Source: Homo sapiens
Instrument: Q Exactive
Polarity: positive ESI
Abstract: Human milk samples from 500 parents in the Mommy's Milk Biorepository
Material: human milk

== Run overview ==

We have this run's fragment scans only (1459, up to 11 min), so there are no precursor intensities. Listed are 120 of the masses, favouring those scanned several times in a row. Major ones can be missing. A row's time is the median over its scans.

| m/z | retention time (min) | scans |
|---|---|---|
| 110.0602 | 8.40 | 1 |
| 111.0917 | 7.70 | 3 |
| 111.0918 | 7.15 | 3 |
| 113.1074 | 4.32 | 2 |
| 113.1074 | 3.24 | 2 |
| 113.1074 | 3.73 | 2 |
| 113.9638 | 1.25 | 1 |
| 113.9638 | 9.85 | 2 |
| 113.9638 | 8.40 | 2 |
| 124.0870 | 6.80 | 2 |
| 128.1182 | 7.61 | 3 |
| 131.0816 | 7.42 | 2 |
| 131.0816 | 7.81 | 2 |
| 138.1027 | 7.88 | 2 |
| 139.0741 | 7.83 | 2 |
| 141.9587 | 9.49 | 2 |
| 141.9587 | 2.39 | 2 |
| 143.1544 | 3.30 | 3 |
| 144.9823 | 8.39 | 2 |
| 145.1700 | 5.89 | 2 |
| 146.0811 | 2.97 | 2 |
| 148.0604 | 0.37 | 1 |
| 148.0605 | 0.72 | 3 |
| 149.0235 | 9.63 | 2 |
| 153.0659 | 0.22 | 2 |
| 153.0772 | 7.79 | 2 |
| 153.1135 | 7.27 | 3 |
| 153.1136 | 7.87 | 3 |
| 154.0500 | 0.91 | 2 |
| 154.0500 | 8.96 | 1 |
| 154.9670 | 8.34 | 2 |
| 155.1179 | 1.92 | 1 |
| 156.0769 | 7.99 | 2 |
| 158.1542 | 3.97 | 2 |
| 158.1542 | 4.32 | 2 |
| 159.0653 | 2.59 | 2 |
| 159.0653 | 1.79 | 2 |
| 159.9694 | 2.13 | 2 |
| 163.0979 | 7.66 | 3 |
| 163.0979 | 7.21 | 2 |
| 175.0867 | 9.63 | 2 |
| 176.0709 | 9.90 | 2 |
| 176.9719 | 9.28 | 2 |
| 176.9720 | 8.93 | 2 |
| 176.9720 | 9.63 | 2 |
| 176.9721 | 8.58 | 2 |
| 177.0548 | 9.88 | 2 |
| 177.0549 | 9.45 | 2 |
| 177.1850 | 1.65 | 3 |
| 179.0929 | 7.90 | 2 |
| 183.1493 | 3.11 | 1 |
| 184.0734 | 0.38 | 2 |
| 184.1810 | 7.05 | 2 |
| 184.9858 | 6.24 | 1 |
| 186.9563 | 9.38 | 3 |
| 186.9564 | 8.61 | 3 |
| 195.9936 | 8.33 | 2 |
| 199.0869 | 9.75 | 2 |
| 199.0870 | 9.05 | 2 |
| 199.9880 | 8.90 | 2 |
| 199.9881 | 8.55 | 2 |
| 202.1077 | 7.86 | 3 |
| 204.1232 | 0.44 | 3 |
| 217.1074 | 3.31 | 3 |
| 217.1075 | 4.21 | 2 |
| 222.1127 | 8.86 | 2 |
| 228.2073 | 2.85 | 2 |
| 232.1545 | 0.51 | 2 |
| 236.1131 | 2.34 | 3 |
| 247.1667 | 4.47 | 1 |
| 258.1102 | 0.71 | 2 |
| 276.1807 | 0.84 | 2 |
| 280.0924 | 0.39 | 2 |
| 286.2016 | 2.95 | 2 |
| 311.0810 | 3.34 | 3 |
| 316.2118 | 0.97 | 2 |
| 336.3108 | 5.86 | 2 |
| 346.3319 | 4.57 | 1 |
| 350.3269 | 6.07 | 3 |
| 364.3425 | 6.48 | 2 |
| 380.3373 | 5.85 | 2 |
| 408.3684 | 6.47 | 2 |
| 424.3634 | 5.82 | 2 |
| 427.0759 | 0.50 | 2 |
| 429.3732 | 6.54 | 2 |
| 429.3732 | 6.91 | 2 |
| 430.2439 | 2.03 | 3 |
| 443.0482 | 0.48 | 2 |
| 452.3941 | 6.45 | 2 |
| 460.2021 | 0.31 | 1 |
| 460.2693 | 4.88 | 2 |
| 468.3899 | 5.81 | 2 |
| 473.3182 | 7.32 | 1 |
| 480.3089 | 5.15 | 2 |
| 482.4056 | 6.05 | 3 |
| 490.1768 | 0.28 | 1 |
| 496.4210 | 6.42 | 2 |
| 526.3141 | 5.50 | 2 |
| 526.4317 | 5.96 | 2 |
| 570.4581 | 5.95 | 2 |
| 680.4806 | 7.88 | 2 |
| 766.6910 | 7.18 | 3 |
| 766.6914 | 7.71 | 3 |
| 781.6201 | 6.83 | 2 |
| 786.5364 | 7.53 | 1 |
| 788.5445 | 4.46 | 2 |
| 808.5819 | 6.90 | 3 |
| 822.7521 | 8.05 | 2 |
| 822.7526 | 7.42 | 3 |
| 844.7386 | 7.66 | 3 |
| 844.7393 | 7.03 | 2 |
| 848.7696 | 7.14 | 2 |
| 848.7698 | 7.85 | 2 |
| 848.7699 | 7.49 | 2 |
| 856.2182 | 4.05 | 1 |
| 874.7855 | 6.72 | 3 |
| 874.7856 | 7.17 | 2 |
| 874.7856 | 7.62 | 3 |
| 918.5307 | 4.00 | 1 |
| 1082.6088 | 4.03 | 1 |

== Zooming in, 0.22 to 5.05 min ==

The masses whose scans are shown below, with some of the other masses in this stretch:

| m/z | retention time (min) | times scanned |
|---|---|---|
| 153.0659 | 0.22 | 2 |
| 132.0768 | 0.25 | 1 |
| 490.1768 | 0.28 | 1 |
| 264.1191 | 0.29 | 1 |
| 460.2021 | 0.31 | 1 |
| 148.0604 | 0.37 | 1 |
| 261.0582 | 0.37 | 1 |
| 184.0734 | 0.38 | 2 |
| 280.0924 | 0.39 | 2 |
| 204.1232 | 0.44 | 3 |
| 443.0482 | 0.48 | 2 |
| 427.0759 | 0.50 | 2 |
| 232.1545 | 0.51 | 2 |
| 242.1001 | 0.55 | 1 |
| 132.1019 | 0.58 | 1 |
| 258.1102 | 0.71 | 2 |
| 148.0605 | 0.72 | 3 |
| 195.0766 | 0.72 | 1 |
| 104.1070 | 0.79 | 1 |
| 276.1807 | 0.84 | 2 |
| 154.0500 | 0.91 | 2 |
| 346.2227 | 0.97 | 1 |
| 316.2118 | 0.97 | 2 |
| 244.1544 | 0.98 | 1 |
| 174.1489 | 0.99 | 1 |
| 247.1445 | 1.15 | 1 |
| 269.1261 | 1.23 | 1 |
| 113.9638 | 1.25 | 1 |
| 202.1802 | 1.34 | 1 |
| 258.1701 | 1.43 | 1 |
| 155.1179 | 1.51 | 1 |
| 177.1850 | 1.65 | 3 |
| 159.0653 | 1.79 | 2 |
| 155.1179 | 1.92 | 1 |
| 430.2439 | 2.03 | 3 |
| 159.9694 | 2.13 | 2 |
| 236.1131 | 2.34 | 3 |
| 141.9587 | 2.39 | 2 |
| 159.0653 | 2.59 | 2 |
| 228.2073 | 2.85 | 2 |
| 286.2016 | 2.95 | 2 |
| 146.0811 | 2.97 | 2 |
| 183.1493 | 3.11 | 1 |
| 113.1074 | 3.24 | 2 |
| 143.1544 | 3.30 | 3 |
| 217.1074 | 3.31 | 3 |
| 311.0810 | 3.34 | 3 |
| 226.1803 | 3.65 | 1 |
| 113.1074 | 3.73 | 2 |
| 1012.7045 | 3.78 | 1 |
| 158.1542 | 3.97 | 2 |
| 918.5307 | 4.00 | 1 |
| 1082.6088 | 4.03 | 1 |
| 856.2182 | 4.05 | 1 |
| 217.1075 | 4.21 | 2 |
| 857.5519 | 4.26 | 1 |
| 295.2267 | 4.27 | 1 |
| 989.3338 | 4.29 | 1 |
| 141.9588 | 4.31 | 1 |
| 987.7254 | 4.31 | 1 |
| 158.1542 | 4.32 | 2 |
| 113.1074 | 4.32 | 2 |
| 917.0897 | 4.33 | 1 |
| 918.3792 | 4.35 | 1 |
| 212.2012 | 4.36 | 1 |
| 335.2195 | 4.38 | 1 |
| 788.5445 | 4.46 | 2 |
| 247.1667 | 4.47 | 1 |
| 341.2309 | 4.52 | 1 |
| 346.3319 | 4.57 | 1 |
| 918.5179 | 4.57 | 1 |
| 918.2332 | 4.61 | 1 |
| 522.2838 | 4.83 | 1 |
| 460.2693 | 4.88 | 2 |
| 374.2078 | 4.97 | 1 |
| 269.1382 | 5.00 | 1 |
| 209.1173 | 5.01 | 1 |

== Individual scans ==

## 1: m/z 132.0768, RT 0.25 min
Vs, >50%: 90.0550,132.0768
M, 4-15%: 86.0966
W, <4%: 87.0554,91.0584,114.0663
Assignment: Composition C4H10N3O2+; not identified further. Estimated probability 1.00. Class: Carboxylic acids and derivatives.
Assigned peaks: 132.0768 C4H10N3O2+ precursor | 90.0550 C3H8NO2+

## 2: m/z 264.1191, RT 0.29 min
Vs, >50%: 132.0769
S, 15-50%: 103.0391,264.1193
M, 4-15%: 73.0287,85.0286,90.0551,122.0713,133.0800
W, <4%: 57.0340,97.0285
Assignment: Composition C9H18N3O6+; not identified further. Another ion of the same compound would help confirm this. Estimated probability 0.97.
Assigned peaks: 264.1193 C9H18N3O6+ precursor | 132.0769 C4H10N3O2+ | 122.0713 C6H8N3+ | 103.0391 C4H7O3+ | 90.0551 C3H8NO2+ | 85.0286 C4H5O2+ | 73.0287 C3H5O2+

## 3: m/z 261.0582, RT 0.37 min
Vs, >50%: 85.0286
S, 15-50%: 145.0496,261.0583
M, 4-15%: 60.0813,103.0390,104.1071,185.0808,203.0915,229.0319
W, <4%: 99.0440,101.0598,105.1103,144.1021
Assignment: C8H14NaO8+; most likely C8H14O8 as [M+Na]+. No structure assigned. Estimated probability 0.90.
Chance of each structure for C8H14O8 [M+Na]+: mucic acid dimethyl ester, COC(=O)C(O)C(O)C(O)C(O)C(=O)OC, p=6% | COC1(C(=O)O)OC(CO)C(O)C(O)C1O, p=5% | other, p=89%
Assigned peaks: 261.0583 C8H14NaO8+ precursor | 229.0319 C7H10NaO7+ | 145.0496 C6H9O4+ | 103.0390 C4H7O3+ | 85.0286 C4H5O2+

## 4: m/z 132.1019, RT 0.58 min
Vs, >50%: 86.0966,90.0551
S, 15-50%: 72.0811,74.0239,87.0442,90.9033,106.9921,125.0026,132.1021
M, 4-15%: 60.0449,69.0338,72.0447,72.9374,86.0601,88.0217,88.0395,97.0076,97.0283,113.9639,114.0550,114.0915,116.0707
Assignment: C6H14NO2+; most likely C6H13NO2 as [M+H]+. No structure assigned. Estimated probability 0.98. Class: Carboxylic acids and derivatives.
Assigned peaks: 132.1021 C6H14NO2+ precursor | 116.0707 C5H10NO2+ | 114.0915 C6H12NO+ | 90.0551 C3H8NO2+ | 88.0395 C3H6NO2+ | 87.0442 C4H7O2+ | 86.0966 C5H12N+ | 86.0601 C4H8NO+ | 74.0239 C2H4NO2+ | 72.0811 C4H10N+ | 72.0447 C3H6NO+ | 69.0338 C4H5O+ | 60.0449 C2H6NO+

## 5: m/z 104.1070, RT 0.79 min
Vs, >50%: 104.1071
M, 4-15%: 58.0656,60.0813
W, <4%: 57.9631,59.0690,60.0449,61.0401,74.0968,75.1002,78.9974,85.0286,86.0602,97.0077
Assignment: Composition C5H14NO+; not identified further. Estimated probability 1.00. Class: Organonitrogen compounds. Possibly formed in the source.
Assigned peaks: 104.1071 C5H14NO+ precursor | 74.0968 C4H12N+ | 60.0813 C3H10N+ | 60.0449 C2H6NO+ | 58.0656 C3H8N+

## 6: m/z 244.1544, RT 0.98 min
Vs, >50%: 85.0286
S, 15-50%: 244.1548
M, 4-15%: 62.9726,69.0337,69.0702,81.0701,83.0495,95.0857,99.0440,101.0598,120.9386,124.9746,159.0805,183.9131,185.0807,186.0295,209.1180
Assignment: Composition C12H22NO4+; not identified further. Estimated probability 1.00. Class: Fatty Acyls.
Assigned peaks: 244.1548 C12H22NO4+ precursor | 209.1180 C12H17O3+ | 185.0807 C9H13O4+ | 159.0805 C11H11O+ | 101.0598 C5H9O2+ | 99.0440 C5H7O2+ | 95.0857 C7H11+ | 85.0286 C4H5O2+ | 83.0495 C5H7O+ | 81.0701 C6H9+ | 69.0702 C5H9+ | 69.0337 C4H5O+

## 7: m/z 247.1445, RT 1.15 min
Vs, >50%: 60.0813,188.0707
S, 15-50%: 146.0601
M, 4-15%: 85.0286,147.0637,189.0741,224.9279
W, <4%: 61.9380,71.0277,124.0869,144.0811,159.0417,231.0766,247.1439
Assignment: Level 2: Hypaphorine | C14H18N2O2 | [M+H]+ | [N+](C)(C)(C)C(Cc1c[nH]c2ccccc12)C(=O)[O-]. Compound class: Organic acids and derivatives > Carboxylic acids and derivatives.
Assigned peaks: 247.1439 C14H19N2O2+ precursor | 188.0707 C11H10NO2+ | 146.0601 C9H8NO+ | 144.0811 C10H10N+ | 60.0813 C3H10N+ protonated trimethylamine

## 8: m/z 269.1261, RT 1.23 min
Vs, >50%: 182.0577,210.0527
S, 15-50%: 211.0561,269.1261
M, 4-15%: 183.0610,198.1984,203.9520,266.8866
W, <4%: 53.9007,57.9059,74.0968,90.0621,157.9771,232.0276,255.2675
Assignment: Appears at about the same time as scan 7, and the two masses fit one molecule, C14H18N2O2, as [M+H]+ there and [M+Na]+ here. That would make the ion C14H18N2NaO2+.
Assigned peaks: 269.1261 C14H18N2NaO2+ precursor | 210.0527 C11H9NNaO2+ | 182.0577 C10H9NNaO+

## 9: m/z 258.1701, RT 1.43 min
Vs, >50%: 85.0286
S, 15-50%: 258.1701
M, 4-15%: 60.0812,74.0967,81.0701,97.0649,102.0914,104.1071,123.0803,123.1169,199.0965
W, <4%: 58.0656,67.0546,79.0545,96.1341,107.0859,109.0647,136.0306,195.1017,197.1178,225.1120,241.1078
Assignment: Level 3: CAR 6:1 | C13H23NO4 | [M+H]+. Double-bond position and branching are not determined.
Assigned peaks: 258.1701 C13H24NO4+ precursor | 199.0965 C10H15O4+ | 123.1169 C9H15+ | 123.0803 C8H11O+ | 104.1071 C5H14NO+ | 102.0914 C5H12NO+ | 97.0649 C6H9O+ | 85.0286 C4H5O2+ | 81.0701 C6H9+ | 74.0967 C4H12N+ | 60.0812 C3H10N+

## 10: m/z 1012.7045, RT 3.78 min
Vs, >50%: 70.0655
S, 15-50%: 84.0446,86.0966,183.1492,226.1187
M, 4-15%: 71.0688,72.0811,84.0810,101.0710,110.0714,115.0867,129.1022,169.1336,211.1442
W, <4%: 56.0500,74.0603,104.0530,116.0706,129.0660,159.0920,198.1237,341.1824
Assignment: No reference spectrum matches. No formula scored well. Low-mass fragments fit 115.0867 C5H11N2O+, 110.0714 C5H8N3+, 101.0710 C4H9N2O+, 86.0966 C5H12N+, 84.0446 C4H6NO+, 72.0811 C4H10N+, 70.0655 C4H8N+.

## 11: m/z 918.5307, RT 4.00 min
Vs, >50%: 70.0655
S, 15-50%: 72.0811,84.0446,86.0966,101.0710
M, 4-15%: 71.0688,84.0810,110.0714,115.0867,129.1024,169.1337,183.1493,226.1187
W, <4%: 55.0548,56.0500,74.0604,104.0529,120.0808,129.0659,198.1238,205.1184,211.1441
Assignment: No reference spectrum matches. No formula scored well. Low-mass fragments fit 169.1337 C9H17N2O+, 129.1024 C6H13N2O+, 115.0867 C5H11N2O+, 110.0714 C5H8N3+, 101.0710 C4H9N2O+, 86.0966 C5H12N+, 84.0810 C5H10N+, 84.0446 C4H6NO+, 72.0811 C4H10N+, 70.0655 C4H8N+.

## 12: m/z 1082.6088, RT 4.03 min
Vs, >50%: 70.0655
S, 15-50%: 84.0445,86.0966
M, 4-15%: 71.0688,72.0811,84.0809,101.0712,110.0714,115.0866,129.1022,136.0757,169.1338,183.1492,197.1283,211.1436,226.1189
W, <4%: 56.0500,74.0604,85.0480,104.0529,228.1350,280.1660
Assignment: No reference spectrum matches. No formula scored well. Low-mass fragments fit 169.1338 C9H17N2O+, 129.1022 C6H13N2O+, 115.0866 C5H11N2O+, 110.0714 C5H8N3+, 101.0712 C4H9N2O+, 86.0966 C5H12N+, 84.0809 C5H10N+, 84.0445 C4H6NO+, 72.0811 C4H10N+, 70.0655 C4H8N+.

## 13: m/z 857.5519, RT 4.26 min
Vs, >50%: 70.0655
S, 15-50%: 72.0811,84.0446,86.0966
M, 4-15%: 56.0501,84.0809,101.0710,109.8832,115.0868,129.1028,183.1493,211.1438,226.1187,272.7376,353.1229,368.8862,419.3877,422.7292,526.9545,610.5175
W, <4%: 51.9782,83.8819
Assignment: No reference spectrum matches. No formula scored well. Low-mass fragments fit 129.1028 C6H13N2O+, 115.0868 C5H11N2O+, 101.0710 C4H9N2O+, 86.0966 C5H12N+, 84.0809 C5H10N+, 84.0446 C4H6NO+, 72.0811 C4H10N+, 70.0655 C4H8N+.

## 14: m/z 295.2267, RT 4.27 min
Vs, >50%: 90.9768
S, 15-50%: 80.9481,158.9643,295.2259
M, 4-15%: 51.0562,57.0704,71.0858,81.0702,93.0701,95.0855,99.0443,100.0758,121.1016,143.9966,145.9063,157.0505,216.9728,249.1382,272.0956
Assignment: Composition C18H31O3+; not identified further. A better scan would help confirm this. Much of the strong signal is not assigned to this ion.

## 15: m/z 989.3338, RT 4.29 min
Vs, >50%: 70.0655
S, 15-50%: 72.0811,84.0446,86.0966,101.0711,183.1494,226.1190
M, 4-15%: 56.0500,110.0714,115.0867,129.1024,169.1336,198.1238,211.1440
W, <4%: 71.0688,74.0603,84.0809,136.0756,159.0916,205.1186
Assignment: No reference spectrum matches. No formula scored well. Low-mass fragments fit 169.1336 C9H17N2O+, 129.1024 C6H13N2O+, 115.0867 C5H11N2O+, 110.0714 C5H8N3+, 101.0711 C4H9N2O+, 86.0966 C5H12N+, 84.0446 C4H6NO+, 72.0811 C4H10N+, 70.0655 C4H8N+.

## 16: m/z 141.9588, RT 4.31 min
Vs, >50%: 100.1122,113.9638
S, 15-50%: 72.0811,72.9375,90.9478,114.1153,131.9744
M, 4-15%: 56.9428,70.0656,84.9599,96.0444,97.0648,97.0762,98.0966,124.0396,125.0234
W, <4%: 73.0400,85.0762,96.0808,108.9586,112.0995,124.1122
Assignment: Likely inorganic or metal-containing ion. Estimated probability 0.80.

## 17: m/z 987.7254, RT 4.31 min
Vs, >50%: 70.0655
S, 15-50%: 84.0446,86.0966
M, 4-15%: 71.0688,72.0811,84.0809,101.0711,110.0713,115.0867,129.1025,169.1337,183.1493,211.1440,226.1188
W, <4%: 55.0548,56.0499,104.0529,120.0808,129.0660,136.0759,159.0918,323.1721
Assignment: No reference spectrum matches. No formula scored well. Low-mass fragments fit 129.1025 C6H13N2O+, 115.0867 C5H11N2O+, 110.0713 C5H8N3+, 101.0711 C4H9N2O+, 86.0966 C5H12N+, 84.0809 C5H10N+, 84.0446 C4H6NO+, 72.0811 C4H10N+, 70.0655 C4H8N+.

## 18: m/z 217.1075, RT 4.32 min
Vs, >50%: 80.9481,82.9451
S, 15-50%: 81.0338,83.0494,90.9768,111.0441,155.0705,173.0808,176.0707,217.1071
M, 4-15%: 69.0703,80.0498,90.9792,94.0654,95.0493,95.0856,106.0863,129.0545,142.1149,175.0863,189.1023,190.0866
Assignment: Tentative composition C10H17O5+. The call may need more than this one scan. Much of the strong signal is not assigned to this ion.

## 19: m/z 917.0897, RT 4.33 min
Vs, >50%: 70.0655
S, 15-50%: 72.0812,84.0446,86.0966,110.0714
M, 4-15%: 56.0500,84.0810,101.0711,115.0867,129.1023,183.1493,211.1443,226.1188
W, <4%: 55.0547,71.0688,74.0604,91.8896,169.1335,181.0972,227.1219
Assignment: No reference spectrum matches. No formula scored well. Low-mass fragments fit 129.1023 C6H13N2O+, 115.0867 C5H11N2O+, 110.0714 C5H8N3+, 101.0711 C4H9N2O+, 86.0966 C5H12N+, 84.0810 C5H10N+, 84.0446 C4H6NO+, 72.0812 C4H10N+, 70.0655 C4H8N+.

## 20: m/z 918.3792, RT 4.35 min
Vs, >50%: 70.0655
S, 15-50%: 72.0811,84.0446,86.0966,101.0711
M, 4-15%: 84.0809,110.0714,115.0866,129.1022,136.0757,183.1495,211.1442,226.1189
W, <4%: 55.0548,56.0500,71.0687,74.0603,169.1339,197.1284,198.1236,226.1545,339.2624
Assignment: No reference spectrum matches. No formula scored well. Low-mass fragments fit 115.0866 C5H11N2O+, 110.0714 C5H8N3+, 101.0711 C4H9N2O+, 86.0966 C5H12N+, 84.0809 C5H10N+, 84.0446 C4H6NO+, 72.0811 C4H10N+, 70.0655 C4H8N+.

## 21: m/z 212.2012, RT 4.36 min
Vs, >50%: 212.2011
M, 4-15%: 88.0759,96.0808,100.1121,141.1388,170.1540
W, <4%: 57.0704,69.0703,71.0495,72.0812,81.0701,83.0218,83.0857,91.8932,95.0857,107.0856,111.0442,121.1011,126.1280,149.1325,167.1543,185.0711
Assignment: Tentative composition C13H26NO+. Estimated probability 0.90.
Assigned peaks: 212.2011 C13H26NO+ precursor | 170.1540 C10H20NO+ | 149.1325 C11H17+ | 126.1280 C8H16N+ | 107.0856 C8H11+ | 100.1121 C6H14N+ | 96.0808 C6H10N+ | 95.0857 C7H11+ | 88.0759 C4H10NO+ | 83.0857 C6H11+ | 81.0701 C6H9+ | 72.0812 C4H10N+ | 71.0495 C4H7O+ | 69.0703 C5H9+ | 57.0704 C4H9+

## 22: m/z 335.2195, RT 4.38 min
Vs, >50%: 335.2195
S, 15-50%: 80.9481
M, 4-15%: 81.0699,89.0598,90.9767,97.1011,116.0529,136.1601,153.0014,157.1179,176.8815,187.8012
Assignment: Composition C18H32NaO4+; not identified further. Another ion of the same compound would help confirm this.

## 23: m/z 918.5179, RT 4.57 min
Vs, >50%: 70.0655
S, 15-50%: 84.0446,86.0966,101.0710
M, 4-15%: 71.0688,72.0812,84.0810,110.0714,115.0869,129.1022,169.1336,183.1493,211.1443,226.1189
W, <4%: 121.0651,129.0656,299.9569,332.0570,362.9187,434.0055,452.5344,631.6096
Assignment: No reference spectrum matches. No formula scored well. Low-mass fragments fit 169.1336 C9H17N2O+, 129.1022 C6H13N2O+, 115.0869 C5H11N2O+, 110.0714 C5H8N3+, 101.0710 C4H9N2O+, 86.0966 C5H12N+, 84.0810 C5H10N+, 84.0446 C4H6NO+, 72.0812 C4H10N+, 70.0655 C4H8N+.

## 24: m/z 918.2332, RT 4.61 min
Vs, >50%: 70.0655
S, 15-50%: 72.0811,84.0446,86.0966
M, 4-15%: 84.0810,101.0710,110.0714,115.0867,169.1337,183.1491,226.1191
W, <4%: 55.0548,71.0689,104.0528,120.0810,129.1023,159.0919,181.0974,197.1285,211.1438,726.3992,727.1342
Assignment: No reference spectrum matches. No formula scored well. Low-mass fragments fit 169.1337 C9H17N2O+, 115.0867 C5H11N2O+, 110.0714 C5H8N3+, 101.0710 C4H9N2O+, 86.0966 C5H12N+, 84.0446 C4H6NO+, 72.0811 C4H10N+, 70.0655 C4H8N+.

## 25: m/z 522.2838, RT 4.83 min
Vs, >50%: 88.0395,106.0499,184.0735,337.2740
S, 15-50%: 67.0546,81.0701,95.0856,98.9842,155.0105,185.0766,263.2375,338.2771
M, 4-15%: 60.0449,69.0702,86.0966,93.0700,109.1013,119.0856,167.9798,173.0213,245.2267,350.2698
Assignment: Tentatively the lipid LPS 18:2 (C24H44NO9P, [M+H]+). Estimated probability 0.50.
Assigned peaks: 350.2698 C21H36NO3+ | 337.2740 C21H37O3+ | 263.2375 C18H31O+ | 245.2267 C18H29+ | 184.0735 C5H15NO4P+ | 173.0213 C3H10O6P+ | 155.0105 C3H8O5P+ | 119.0856 C9H11+ | 109.1013 C8H13+ | 106.0499 C3H8NO3+ | 98.9842 H4O4P+ | 95.0856 C7H11+ | 93.0700 C7H9+ | 88.0395 C3H6NO2+ | 86.0966 C5H12N+ | 81.0701 C6H9+ | 69.0702 C5H9+ | 67.0546 C5H7+ | 60.0449 C2H6NO+

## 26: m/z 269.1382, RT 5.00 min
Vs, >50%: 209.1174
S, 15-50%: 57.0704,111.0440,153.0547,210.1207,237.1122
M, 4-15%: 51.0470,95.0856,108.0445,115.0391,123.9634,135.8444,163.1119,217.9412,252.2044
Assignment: C14H21O5+; most likely C14H20O5 as [M+H]+. No structure assigned. Estimated probability 0.81.
Assigned peaks: 237.1122 C13H17O4+ | 209.1174 C12H17O3+ | 163.1119 C11H15O+ | 153.0547 C8H9O3+ | 115.0391 C5H7O3+ | 111.0440 C6H7O2+ | 95.0856 C7H11+ | 57.0704 C4H9+

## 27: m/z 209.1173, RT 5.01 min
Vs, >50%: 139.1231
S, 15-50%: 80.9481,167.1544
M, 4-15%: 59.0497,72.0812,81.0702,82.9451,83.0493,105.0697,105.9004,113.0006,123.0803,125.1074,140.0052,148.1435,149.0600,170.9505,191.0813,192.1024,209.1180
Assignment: Tentative composition C12H17O3+. Possibly formed in the source. Much of the strong signal is not assigned to this ion.

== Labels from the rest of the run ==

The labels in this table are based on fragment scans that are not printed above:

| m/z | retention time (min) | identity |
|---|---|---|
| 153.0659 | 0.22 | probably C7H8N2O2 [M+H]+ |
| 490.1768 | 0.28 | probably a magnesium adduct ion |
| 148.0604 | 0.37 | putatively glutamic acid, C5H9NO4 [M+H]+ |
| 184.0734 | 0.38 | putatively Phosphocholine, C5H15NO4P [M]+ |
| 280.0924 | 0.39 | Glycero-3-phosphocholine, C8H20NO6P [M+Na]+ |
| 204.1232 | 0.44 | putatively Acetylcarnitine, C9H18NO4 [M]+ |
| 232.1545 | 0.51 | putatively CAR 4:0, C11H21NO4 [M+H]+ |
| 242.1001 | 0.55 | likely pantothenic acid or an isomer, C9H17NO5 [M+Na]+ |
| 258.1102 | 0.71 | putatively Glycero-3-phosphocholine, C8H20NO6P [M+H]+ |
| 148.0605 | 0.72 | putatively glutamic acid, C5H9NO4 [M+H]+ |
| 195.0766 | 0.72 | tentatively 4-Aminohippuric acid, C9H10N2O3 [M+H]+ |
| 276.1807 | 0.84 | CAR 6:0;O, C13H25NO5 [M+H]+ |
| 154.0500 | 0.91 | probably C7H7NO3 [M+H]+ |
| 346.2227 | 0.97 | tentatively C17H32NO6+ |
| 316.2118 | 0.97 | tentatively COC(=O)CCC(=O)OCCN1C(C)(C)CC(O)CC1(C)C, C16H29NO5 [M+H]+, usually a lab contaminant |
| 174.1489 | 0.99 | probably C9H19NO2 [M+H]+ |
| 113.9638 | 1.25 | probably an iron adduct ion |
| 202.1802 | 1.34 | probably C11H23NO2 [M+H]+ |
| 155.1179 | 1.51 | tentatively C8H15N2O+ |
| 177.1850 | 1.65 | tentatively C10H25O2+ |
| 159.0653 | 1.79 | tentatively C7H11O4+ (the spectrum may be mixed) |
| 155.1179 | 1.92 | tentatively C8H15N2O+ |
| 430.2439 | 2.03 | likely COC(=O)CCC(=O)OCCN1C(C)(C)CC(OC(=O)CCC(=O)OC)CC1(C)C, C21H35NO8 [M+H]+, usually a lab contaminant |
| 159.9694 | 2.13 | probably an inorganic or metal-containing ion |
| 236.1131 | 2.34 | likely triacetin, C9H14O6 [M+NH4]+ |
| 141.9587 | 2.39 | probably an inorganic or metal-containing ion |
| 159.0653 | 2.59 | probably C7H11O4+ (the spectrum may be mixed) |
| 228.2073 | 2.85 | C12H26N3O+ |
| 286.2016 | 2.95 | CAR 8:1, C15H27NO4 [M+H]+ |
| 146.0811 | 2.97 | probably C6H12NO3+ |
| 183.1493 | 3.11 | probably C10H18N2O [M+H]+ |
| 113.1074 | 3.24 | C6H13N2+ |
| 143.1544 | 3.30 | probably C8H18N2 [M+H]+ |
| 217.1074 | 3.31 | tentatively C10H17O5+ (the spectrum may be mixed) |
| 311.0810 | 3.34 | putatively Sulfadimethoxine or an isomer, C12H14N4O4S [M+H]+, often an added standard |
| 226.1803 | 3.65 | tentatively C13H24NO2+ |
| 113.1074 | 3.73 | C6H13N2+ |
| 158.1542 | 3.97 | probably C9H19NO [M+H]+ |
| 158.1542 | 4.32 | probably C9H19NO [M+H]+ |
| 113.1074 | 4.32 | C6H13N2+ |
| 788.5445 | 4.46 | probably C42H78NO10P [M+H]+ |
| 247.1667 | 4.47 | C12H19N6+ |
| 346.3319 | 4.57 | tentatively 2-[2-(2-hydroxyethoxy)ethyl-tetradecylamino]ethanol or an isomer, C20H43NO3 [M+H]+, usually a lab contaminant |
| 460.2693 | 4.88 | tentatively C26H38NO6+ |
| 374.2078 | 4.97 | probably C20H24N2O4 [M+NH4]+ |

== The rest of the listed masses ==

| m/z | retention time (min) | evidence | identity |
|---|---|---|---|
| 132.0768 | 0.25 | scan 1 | C4H10N3O2+ |
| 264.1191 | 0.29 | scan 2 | probably C9H18N3O6+ |
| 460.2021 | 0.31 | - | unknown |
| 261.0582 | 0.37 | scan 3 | probably C8H14O8 [M+Na]+ |
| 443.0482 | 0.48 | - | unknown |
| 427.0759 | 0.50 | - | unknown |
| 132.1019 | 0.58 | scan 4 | probably C6H13NO2 [M+H]+ |
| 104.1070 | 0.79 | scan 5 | C5H14NO+ |
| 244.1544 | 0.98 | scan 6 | C12H22NO4+ |
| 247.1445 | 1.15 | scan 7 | putatively Hypaphorine, C14H18N2O2 [M+H]+ |
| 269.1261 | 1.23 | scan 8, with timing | probably [M+Na]+ of the molecule that gives 247.1445 (putatively Hypaphorine) |
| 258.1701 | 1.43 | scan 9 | CAR 6:1, C13H23NO4 [M+H]+ |
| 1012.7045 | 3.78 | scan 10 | unknown |
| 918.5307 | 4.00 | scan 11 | unknown |
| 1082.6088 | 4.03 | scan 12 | unknown |
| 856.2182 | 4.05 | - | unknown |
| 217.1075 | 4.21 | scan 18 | tentatively C10H17O5+ (the spectrum may be mixed) |
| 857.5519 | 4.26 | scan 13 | unknown |
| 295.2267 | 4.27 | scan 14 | probably C18H31O3+ (the spectrum may be mixed) |
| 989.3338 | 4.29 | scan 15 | unknown |
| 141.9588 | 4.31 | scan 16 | probably an inorganic or metal-containing ion |
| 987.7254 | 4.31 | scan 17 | unknown |
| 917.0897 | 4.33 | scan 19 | unknown |
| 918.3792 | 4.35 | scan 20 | unknown |
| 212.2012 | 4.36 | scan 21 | tentatively C13H26NO+ |
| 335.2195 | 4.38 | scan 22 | probably C18H32NaO4+ |
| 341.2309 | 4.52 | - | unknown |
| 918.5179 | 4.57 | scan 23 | unknown |
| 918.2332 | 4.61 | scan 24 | unknown |
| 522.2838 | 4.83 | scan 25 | tentatively LPS 18:2, C24H44NO9P [M+H]+ |
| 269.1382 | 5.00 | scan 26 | probably C14H20O5 [M+H]+ |
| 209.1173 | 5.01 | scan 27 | tentatively C12H17O3+ (the spectrum may be mixed) |

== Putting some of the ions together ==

- At 1.15 min, 2 masses probably come from one molecule, putatively Hypaphorine (C14H18N2O2): 247.1445 [M+H]+ and 269.1261 [M+Na]+.